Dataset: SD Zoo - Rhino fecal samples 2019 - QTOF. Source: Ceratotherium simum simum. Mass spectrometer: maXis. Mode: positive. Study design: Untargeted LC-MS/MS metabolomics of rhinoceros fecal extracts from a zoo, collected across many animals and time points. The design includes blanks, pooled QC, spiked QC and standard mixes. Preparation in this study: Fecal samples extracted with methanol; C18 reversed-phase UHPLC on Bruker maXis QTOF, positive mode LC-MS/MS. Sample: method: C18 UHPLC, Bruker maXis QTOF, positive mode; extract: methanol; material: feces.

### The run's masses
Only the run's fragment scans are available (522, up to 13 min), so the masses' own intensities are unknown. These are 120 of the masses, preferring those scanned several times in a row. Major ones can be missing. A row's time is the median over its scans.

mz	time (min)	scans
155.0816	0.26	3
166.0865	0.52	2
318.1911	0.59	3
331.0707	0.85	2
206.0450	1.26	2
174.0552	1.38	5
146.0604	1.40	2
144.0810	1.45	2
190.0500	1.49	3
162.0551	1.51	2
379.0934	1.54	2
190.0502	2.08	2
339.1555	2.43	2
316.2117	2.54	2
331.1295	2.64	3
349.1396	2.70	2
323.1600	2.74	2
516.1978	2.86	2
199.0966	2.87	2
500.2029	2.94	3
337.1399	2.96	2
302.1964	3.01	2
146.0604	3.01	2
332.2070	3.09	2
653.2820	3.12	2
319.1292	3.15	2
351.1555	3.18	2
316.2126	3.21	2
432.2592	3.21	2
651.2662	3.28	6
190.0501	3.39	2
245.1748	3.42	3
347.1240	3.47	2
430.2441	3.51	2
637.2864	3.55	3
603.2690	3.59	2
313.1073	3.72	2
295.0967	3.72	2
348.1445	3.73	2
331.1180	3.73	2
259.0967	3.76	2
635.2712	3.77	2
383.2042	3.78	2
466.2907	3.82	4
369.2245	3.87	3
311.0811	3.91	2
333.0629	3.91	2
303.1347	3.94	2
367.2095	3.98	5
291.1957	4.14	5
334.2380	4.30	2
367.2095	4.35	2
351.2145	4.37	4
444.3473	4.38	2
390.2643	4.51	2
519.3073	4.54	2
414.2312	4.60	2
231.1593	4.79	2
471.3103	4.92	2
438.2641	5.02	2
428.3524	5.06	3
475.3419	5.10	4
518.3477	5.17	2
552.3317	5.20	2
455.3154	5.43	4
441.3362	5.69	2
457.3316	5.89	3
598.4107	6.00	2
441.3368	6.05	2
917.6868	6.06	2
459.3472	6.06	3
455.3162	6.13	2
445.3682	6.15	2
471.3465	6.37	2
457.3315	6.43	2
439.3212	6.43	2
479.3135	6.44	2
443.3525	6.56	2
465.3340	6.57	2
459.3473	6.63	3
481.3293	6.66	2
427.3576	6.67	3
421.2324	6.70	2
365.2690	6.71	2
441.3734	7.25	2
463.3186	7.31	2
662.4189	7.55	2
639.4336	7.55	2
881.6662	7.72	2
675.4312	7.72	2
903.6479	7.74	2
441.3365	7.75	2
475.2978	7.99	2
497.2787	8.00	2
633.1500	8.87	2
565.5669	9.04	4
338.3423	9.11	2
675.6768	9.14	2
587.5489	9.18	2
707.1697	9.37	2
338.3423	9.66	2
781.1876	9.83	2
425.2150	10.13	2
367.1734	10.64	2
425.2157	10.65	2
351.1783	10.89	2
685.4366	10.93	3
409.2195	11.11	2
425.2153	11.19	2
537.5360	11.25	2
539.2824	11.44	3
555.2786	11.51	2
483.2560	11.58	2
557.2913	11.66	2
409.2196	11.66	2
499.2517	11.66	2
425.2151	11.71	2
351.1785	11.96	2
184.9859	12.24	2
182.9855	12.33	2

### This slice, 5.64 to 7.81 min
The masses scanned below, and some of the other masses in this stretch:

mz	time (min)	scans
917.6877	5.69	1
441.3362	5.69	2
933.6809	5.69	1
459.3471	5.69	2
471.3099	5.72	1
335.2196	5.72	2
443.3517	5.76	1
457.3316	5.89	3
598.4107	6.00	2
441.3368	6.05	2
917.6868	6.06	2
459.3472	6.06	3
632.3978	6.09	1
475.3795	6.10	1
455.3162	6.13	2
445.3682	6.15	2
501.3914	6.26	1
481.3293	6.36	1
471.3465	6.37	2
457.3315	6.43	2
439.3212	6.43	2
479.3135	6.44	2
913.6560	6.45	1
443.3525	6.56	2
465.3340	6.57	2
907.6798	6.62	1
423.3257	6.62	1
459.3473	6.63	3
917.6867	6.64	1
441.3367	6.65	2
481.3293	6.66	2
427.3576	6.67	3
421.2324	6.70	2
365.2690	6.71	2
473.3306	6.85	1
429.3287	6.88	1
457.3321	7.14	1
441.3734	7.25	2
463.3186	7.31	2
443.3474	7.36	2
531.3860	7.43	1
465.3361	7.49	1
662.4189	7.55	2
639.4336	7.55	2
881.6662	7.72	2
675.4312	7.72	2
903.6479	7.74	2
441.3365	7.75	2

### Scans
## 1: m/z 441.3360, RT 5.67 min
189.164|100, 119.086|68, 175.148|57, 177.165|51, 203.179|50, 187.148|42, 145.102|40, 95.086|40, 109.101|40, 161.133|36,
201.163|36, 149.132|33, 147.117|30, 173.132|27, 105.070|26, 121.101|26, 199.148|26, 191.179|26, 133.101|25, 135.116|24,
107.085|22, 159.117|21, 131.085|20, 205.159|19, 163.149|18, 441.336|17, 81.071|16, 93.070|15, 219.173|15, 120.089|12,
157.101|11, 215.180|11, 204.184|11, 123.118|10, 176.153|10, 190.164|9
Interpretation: The ion is C29H45O3+. Confidence 1.00.
Peak formulas, by exact mass:
- 93.070 = C7H9+
- 95.086 = C7H11+
- 105.070 = C8H9+
- 107.085 = C8H11+
- 109.101 = C8H13+
- 119.086 = C9H11+
- 121.101 = C9H13+
- 123.118 = C9H15+
- 131.085 = C10H11+
- 133.101 = C10H13+
- 135.116 = C10H15+
- 145.102 = C11H13+
- 147.117 = C11H15+
- 149.132 = C11H17+
- 157.101 = C12H13+
- 159.117 = C12H15+
- 161.133 = C12H17+
- 163.149 = C12H19+
- 175.148 = C13H19+
- 177.165 = C13H21+
- 187.148 = C14H19+
- 189.164 = C14H21+
- 191.179 = C14H23+
- 199.148 = C15H19+
- 201.163 = C15H21+
- 203.179 = C15H23+
- 205.159 = C14H21O+
- 215.180 = C16H23+
- 441.336 = C29H45O3+ (precursor)

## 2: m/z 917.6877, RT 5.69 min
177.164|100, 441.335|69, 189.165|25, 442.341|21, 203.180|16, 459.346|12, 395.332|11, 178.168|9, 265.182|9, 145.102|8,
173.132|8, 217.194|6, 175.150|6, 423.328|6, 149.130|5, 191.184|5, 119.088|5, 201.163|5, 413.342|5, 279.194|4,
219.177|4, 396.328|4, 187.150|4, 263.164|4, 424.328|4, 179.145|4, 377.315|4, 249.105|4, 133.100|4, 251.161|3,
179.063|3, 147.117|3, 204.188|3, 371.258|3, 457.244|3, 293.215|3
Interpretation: The ion is C58H93O8+. Confidence 0.94.
Peak formulas, by exact mass:
- 145.102 = C11H13+
- 177.164 = C13H21+
- 203.180 = C15H23+
- 395.332 = C28H43O+
- 413.342 = C28H45O2+
- 423.328 = C29H43O2+

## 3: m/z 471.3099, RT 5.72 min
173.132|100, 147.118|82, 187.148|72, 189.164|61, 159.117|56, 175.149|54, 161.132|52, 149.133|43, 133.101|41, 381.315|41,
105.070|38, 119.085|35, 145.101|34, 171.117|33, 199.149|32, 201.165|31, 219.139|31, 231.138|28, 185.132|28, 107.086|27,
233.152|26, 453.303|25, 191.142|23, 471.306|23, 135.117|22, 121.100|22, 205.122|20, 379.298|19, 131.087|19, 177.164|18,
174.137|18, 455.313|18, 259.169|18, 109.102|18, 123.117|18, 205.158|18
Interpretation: The ion is C29H43O5+. Confidence 1.00.
Peak formulas, by exact mass:
- 105.070 = C8H9+
- 107.086 = C8H11+
- 109.102 = C8H13+
- 119.085 = C9H11+
- 123.117 = C9H15+
- 133.101 = C10H13+
- 135.117 = C10H15+
- 145.101 = C11H13+
- 147.118 = C11H15+
- 149.133 = C11H17+
- 159.117 = C12H15+
- 161.132 = C12H17+
- 171.117 = C13H15+
- 173.132 = C13H17+
- 175.149 = C13H19+
- 177.164 = C13H21+
- 185.132 = C14H17+
- 187.148 = C14H19+
- 189.164 = C14H21+
- 199.149 = C15H19+
- 201.165 = C15H21+
- 205.158 = C14H21O+
- 219.139 = C14H19O2+
- 231.138 = C15H19O2+
- 259.169 = C17H23O2+
- 381.315 = C27H41O+ (C2H2O4 lost)
- 453.303 = C29H41O4+ (H2O lost)
- 471.306 = C29H43O5+ (precursor)

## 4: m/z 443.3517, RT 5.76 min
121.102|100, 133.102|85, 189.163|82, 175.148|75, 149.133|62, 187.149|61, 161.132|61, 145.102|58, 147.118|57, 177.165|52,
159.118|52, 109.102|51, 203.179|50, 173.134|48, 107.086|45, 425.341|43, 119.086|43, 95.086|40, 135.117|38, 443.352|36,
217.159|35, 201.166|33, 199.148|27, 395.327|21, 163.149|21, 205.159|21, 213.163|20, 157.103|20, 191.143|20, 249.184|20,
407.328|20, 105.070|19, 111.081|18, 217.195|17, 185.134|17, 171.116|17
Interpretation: Likely formula C29H46O3 ([M+H]+, ion C29H47O3+). Confidence 0.76.
Peak formulas, by exact mass:
- 95.086 = C7H11+
- 105.070 = C8H9+
- 107.086 = C8H11+
- 109.102 = C8H13+
- 111.081 = C7H11O+
- 119.086 = C9H11+
- 121.102 = C9H13+
- 133.102 = C10H13+
- 135.117 = C10H15+
- 145.102 = C11H13+
- 147.118 = C11H15+
- 149.133 = C11H17+
- 159.118 = C12H15+
- 161.132 = C12H17+
- 163.149 = C12H19+
- 171.116 = C13H15+
- 173.134 = C13H17+
- 175.148 = C13H19+
- 177.165 = C13H21+
- 187.149 = C14H19+
- 189.163 = C14H21+
- 191.143 = C13H19O+
- 199.148 = C15H19+
- 203.179 = C15H23+
- 205.159 = C14H21O+
- 213.163 = C16H21+
- 217.159 = C15H21O+
- 217.195 = C16H25+
- 443.352 = C29H47O3+ (precursor)

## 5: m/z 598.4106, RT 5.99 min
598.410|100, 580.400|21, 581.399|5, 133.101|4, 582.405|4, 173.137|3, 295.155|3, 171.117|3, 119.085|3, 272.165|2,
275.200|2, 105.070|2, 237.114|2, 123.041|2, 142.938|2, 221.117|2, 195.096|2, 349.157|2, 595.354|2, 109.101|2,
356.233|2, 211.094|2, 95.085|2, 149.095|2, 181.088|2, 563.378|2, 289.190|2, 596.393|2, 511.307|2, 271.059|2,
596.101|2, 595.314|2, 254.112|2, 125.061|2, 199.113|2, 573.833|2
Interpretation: Best ion formula, uncertain: C36H56NO6+. Confidence 0.82.
Peak formulas, by exact mass:
- 105.070 = C8H9+
- 109.101 = C8H13+
- 125.061 = C7H9O2+
- 133.101 = C10H13+
- 171.117 = C13H15+
- 199.113 = C14H15O+
- 221.117 = C13H17O3+
- 237.114 = C13H17O4+
- 272.165 = C17H22NO2+
- 295.155 = C16H23O5+
- 511.307 = C31H43O6+ (C5H13N lost)
- 580.400 = C36H54NO5+ (H2O lost)
- 598.410 = C36H56NO6+ (precursor)

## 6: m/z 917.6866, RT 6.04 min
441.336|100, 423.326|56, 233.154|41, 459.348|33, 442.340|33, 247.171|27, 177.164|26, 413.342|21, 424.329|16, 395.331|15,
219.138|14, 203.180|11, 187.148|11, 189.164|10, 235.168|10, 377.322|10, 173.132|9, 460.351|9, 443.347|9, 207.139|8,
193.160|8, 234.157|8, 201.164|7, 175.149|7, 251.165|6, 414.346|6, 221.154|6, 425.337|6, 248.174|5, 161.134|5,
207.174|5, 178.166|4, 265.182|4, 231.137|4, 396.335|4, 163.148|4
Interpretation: The ion is C58H93O8+. Confidence 0.94.
Peak formulas, by exact mass:
- 173.132 = C13H17+
- 175.149 = C13H19+
- 177.164 = C13H21+
- 187.148 = C14H19+
- 189.164 = C14H21+
- 193.160 = C13H21O+
- 201.164 = C15H21+
- 203.180 = C15H23+
- 207.139 = C13H19O2+
- 207.174 = C14H23O+
- 219.138 = C14H19O2+
- 221.154 = C14H21O2+
- 233.154 = C15H21O2+
- 247.171 = C16H23O2+
- 251.165 = C15H23O3+
- 377.322 = C28H41+
- 395.331 = C28H43O+
- 413.342 = C28H45O2+
- 423.326 = C29H43O2+
- 441.336 = C29H45O3+
- 459.348 = C29H47O4+

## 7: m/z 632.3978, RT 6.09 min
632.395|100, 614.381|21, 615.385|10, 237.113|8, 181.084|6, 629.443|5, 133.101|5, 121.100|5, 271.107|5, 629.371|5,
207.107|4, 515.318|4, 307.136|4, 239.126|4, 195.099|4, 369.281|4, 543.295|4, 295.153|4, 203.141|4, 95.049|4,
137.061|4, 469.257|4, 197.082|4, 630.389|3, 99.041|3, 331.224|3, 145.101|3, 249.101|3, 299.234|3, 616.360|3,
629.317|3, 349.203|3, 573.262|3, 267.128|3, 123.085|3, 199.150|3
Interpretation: Fragments with one fitting formula: 145.101 C11H13+, 133.101 C10H13+. Formula: undetermined. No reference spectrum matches.

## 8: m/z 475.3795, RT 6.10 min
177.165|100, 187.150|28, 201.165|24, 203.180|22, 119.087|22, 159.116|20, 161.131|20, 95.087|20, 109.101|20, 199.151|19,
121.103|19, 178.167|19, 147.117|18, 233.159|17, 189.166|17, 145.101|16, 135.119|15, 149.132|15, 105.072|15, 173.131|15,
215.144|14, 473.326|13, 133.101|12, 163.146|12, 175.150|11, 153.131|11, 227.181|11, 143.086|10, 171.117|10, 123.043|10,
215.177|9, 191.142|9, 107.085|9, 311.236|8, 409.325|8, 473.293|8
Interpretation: The ion is C30H51O4+.

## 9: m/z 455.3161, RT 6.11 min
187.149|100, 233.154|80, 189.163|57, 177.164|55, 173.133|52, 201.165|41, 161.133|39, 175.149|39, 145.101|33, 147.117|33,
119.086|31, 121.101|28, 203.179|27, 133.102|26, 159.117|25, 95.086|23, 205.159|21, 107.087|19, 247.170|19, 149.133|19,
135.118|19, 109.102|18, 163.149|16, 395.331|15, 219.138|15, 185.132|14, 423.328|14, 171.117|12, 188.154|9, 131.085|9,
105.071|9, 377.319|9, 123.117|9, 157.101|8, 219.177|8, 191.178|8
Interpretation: The ion is C29H43O4+. Confidence 1.00.
Peak formulas, by exact mass:
- 95.086 = C7H11+
- 107.087 = C8H11+
- 109.102 = C8H13+
- 119.086 = C9H11+
- 121.101 = C9H13+
- 123.117 = C9H15+
- 131.085 = C10H11+
- 133.102 = C10H13+
- 135.118 = C10H15+
- 145.101 = C11H13+
- 147.117 = C11H15+
- 149.133 = C11H17+
- 157.101 = C12H13+
- 159.117 = C12H15+
- 161.133 = C12H17+
- 163.149 = C12H19+
- 171.117 = C13H15+
- 173.133 = C13H17+
- 175.149 = C13H19+
- 177.164 = C13H21+
- 187.149 = C14H19+
- 189.163 = C14H21+
- 201.165 = C15H21+
- 203.179 = C15H23+
- 205.159 = C14H21O+
- 219.138 = C14H19O2+
- 233.154 = C15H21O2+
- 247.170 = C16H23O2+

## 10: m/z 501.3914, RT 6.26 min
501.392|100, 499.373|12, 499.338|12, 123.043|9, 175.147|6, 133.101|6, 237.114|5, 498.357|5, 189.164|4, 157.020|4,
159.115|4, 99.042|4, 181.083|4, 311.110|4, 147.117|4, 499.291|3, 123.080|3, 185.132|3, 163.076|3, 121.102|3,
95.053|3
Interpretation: Fragments with one fitting formula: 133.101 C10H13+, 121.102 C9H13+. Formula: undetermined. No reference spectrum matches.

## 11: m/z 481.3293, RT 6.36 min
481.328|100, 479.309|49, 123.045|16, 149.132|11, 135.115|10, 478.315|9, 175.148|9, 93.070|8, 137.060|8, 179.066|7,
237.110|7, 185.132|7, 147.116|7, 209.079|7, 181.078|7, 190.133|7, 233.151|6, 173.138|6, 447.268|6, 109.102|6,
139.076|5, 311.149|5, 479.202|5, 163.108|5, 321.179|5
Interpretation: Best ion formula, uncertain: C29H46NaO4+. Another ion of the same compound would help confirm this.

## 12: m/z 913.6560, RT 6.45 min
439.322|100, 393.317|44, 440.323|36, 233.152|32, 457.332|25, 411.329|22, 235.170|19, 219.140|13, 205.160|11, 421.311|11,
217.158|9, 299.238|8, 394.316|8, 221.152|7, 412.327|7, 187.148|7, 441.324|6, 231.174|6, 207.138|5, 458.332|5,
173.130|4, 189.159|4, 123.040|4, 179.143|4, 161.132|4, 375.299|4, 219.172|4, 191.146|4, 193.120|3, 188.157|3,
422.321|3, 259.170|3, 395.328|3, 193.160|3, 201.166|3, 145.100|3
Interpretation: Best ion formula, uncertain: C58H89O8+. Another ion of the same compound would help confirm this. Confidence 0.90.
Peak formulas, by exact mass:
- 187.148 = C14H19+
- 205.160 = C14H21O+
- 207.138 = C13H19O2+
- 231.174 = C16H23O+
- 235.170 = C15H23O2+
- 299.238 = C21H31O+
- 393.317 = C28H41O+
- 421.311 = C29H41O2+
- 439.322 = C29H43O3+
- 457.332 = C29H45O4+

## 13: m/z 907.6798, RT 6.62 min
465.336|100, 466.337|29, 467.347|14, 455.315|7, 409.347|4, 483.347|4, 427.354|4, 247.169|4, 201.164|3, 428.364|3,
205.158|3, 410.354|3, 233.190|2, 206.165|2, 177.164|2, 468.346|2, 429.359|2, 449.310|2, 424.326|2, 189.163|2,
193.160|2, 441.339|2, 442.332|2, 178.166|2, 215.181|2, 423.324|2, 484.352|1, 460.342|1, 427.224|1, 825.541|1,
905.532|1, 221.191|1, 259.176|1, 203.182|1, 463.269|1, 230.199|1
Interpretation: Best ion formula, uncertain: C58H92NaO6+. Confidence 0.83.
Peak formulas, by exact mass:
- 409.347 = C29H45O+
- 455.315 = C27H44NaO4+
- 465.336 = C29H46NaO3+

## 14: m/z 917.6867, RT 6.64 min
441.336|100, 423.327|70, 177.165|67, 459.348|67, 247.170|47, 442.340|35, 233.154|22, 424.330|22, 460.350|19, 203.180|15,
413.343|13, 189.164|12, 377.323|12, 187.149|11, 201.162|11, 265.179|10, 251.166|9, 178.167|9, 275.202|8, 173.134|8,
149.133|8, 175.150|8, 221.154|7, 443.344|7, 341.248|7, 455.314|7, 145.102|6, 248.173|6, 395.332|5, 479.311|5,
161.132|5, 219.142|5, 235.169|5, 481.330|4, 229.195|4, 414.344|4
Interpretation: The ion is C58H93O8+. Confidence 0.94.
Peak formulas, by exact mass:
- 145.102 = C11H13+
- 149.133 = C11H17+
- 161.132 = C12H17+
- 177.165 = C13H21+
- 187.149 = C14H19+
- 189.164 = C14H21+
- 203.180 = C15H23+
- 221.154 = C14H21O2+
- 233.154 = C15H21O2+
- 235.169 = C15H23O2+
- 247.170 = C16H23O2+
- 275.202 = C18H27O2+
- 341.248 = C23H33O2+
- 395.332 = C28H43O+
- 413.343 = C28H45O2+
- 423.327 = C29H43O2+
- 459.348 = C29H47O4+

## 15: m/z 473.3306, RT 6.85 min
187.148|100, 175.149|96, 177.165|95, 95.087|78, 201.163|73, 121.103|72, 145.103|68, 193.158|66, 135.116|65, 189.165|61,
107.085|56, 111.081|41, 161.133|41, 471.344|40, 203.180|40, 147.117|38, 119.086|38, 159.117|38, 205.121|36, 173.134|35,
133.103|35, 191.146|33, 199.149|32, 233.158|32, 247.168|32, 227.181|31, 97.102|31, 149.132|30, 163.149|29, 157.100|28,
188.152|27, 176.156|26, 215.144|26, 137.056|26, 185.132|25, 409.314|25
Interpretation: Losses from the precursor: CH2O2 + H2O to 409.314. Fragments with one fitting formula: 163.149 C12H19+, 161.133 C12H17+, 159.117 C12H15+, 147.117 C11H15+, 119.086 C9H11+, 111.081 C7H11O+, 107.085 C8H11+, 97.102 C7H13+. Formula: undetermined. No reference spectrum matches.

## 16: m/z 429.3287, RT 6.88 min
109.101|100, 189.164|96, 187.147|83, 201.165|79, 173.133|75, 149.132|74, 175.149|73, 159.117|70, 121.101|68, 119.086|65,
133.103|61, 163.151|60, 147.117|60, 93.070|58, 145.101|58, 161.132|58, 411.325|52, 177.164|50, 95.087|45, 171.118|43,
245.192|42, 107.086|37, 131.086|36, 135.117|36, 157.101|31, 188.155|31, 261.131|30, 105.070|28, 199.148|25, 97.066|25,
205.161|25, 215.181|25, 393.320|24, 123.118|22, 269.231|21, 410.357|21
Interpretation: Fragments with one fitting formula: 173.133 C13H17+, 161.132 C12H17+, 159.117 C12H15+, 157.101 C12H13+, 147.117 C11H15+, 145.101 C11H13+, 135.117 C10H15+, 131.086 C10H11+, 119.086 C9H11+, 109.101 C8H13+, 107.086 C8H11+, 105.070 C8H9+, 97.066 C6H9O+, 93.070 C7H9+. Formula: undetermined. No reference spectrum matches.

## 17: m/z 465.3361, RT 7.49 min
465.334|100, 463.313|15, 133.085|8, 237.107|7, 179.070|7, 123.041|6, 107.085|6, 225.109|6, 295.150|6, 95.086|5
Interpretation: Best ion formula, uncertain: C29H46NaO3+. Another ion of the same compound would help confirm this.

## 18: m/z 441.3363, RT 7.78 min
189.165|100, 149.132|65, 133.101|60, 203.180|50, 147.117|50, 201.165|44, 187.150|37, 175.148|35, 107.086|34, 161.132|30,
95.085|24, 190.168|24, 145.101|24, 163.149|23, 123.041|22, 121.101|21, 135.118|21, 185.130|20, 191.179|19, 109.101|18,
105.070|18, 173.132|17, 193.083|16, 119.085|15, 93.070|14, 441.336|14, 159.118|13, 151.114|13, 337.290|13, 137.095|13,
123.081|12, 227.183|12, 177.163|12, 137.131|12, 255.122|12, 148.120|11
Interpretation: The ion is C29H45O3+. Confidence 1.00.
Peak formulas, by exact mass:
- 93.070 = C7H9+
- 105.070 = C8H9+
- 107.086 = C8H11+
- 109.101 = C8H13+
- 119.085 = C9H11+
- 121.101 = C9H13+
- 123.081 = C8H11O+
- 133.101 = C10H13+
- 135.118 = C10H15+
- 145.101 = C11H13+
- 147.117 = C11H15+
- 159.118 = C12H15+
- 161.132 = C12H17+
- 163.149 = C12H19+
- 175.148 = C13H19+
- 191.179 = C14H23+
- 201.165 = C15H21+
- 203.180 = C15H23+
- 337.290 = C25H37+
- 441.336 = C29H45O3+ (precursor)

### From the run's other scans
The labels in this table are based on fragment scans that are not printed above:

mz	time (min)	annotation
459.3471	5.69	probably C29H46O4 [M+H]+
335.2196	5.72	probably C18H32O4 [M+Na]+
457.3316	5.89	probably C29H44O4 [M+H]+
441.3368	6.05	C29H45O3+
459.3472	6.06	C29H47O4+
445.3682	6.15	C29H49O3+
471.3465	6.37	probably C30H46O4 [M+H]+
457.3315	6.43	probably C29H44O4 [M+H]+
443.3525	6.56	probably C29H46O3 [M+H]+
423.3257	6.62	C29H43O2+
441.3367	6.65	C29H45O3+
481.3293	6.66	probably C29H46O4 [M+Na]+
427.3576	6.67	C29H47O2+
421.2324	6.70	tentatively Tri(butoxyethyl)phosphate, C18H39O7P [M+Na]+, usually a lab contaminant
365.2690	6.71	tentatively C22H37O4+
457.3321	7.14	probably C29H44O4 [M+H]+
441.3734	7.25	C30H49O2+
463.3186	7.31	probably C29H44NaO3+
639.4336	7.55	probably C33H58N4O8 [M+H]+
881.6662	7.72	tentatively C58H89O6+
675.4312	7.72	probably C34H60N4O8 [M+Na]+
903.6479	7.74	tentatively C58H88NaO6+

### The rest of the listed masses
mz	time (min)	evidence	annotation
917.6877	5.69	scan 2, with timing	probably [2M+H]+ of the molecule that gives 459.3471 (C29H46O4)
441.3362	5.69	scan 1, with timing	probably [M+H-H2O]+ of the molecule that gives 459.3471 (C29H46O4)
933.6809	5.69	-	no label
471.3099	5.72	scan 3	C29H43O5+
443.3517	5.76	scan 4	probably C29H46O3 [M+H]+
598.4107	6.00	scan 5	tentatively C36H56NO6+
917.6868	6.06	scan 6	C58H93O8+
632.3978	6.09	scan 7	no label
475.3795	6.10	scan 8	probably C30H51O4+
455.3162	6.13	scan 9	C29H43O4+
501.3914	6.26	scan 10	no label
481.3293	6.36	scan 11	tentatively C29H46NaO4+
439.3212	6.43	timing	probably [M+H-H2O]+ of the molecule that gives 457.3315 (C29H44O4)
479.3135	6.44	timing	probably [M+Na]+ of the molecule that gives 457.3315 (C29H44O4)
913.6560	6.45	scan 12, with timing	probably [2M+H]+ of the molecule that gives 457.3315 (C29H44O4)
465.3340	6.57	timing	probably [M+Na]+ of the molecule that gives 443.3525 (C29H46O3)
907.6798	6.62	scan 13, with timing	probably [2M+Na]+ of the molecule that gives 443.3525 (C29H46O3)
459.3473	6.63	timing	probably [M+H]+ of the molecule that gives 481.3293 (C29H46O4)
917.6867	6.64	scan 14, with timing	probably [2M+H]+ of the molecule that gives 481.3293 (C29H46O4)
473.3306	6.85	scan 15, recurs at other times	no label (perhaps background, or a peak's tail)
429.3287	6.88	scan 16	no label
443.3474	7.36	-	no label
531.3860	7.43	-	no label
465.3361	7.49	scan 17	tentatively C29H46NaO3+
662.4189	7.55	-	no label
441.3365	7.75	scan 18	C29H45O3+

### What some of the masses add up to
- At 5.69 min, 3 masses probably come from one molecule, C29H46O4: 459.3471 [M+H]+, 441.3362 [M+H-H2O]+ and 917.6877 [2M+H]+.
- At 6.43 min, 4 masses probably come from one molecule, C29H44O4: 457.3315 [M+H]+, 479.3135 [M+Na]+, 439.3212 [M+H-H2O]+ and 913.6560 [2M+H]+.
- At 6.56 min, 3 masses probably come from one molecule, C29H46O3: 443.3525 [M+H]+, 465.3340 [M+Na]+ and 907.6798 [2M+Na]+.
- At 6.66 min, 3 masses probably come from one molecule, C29H46O4: 481.3293 [M+Na]+, 459.3473 [M+H]+ and 917.6867 [2M+H]+.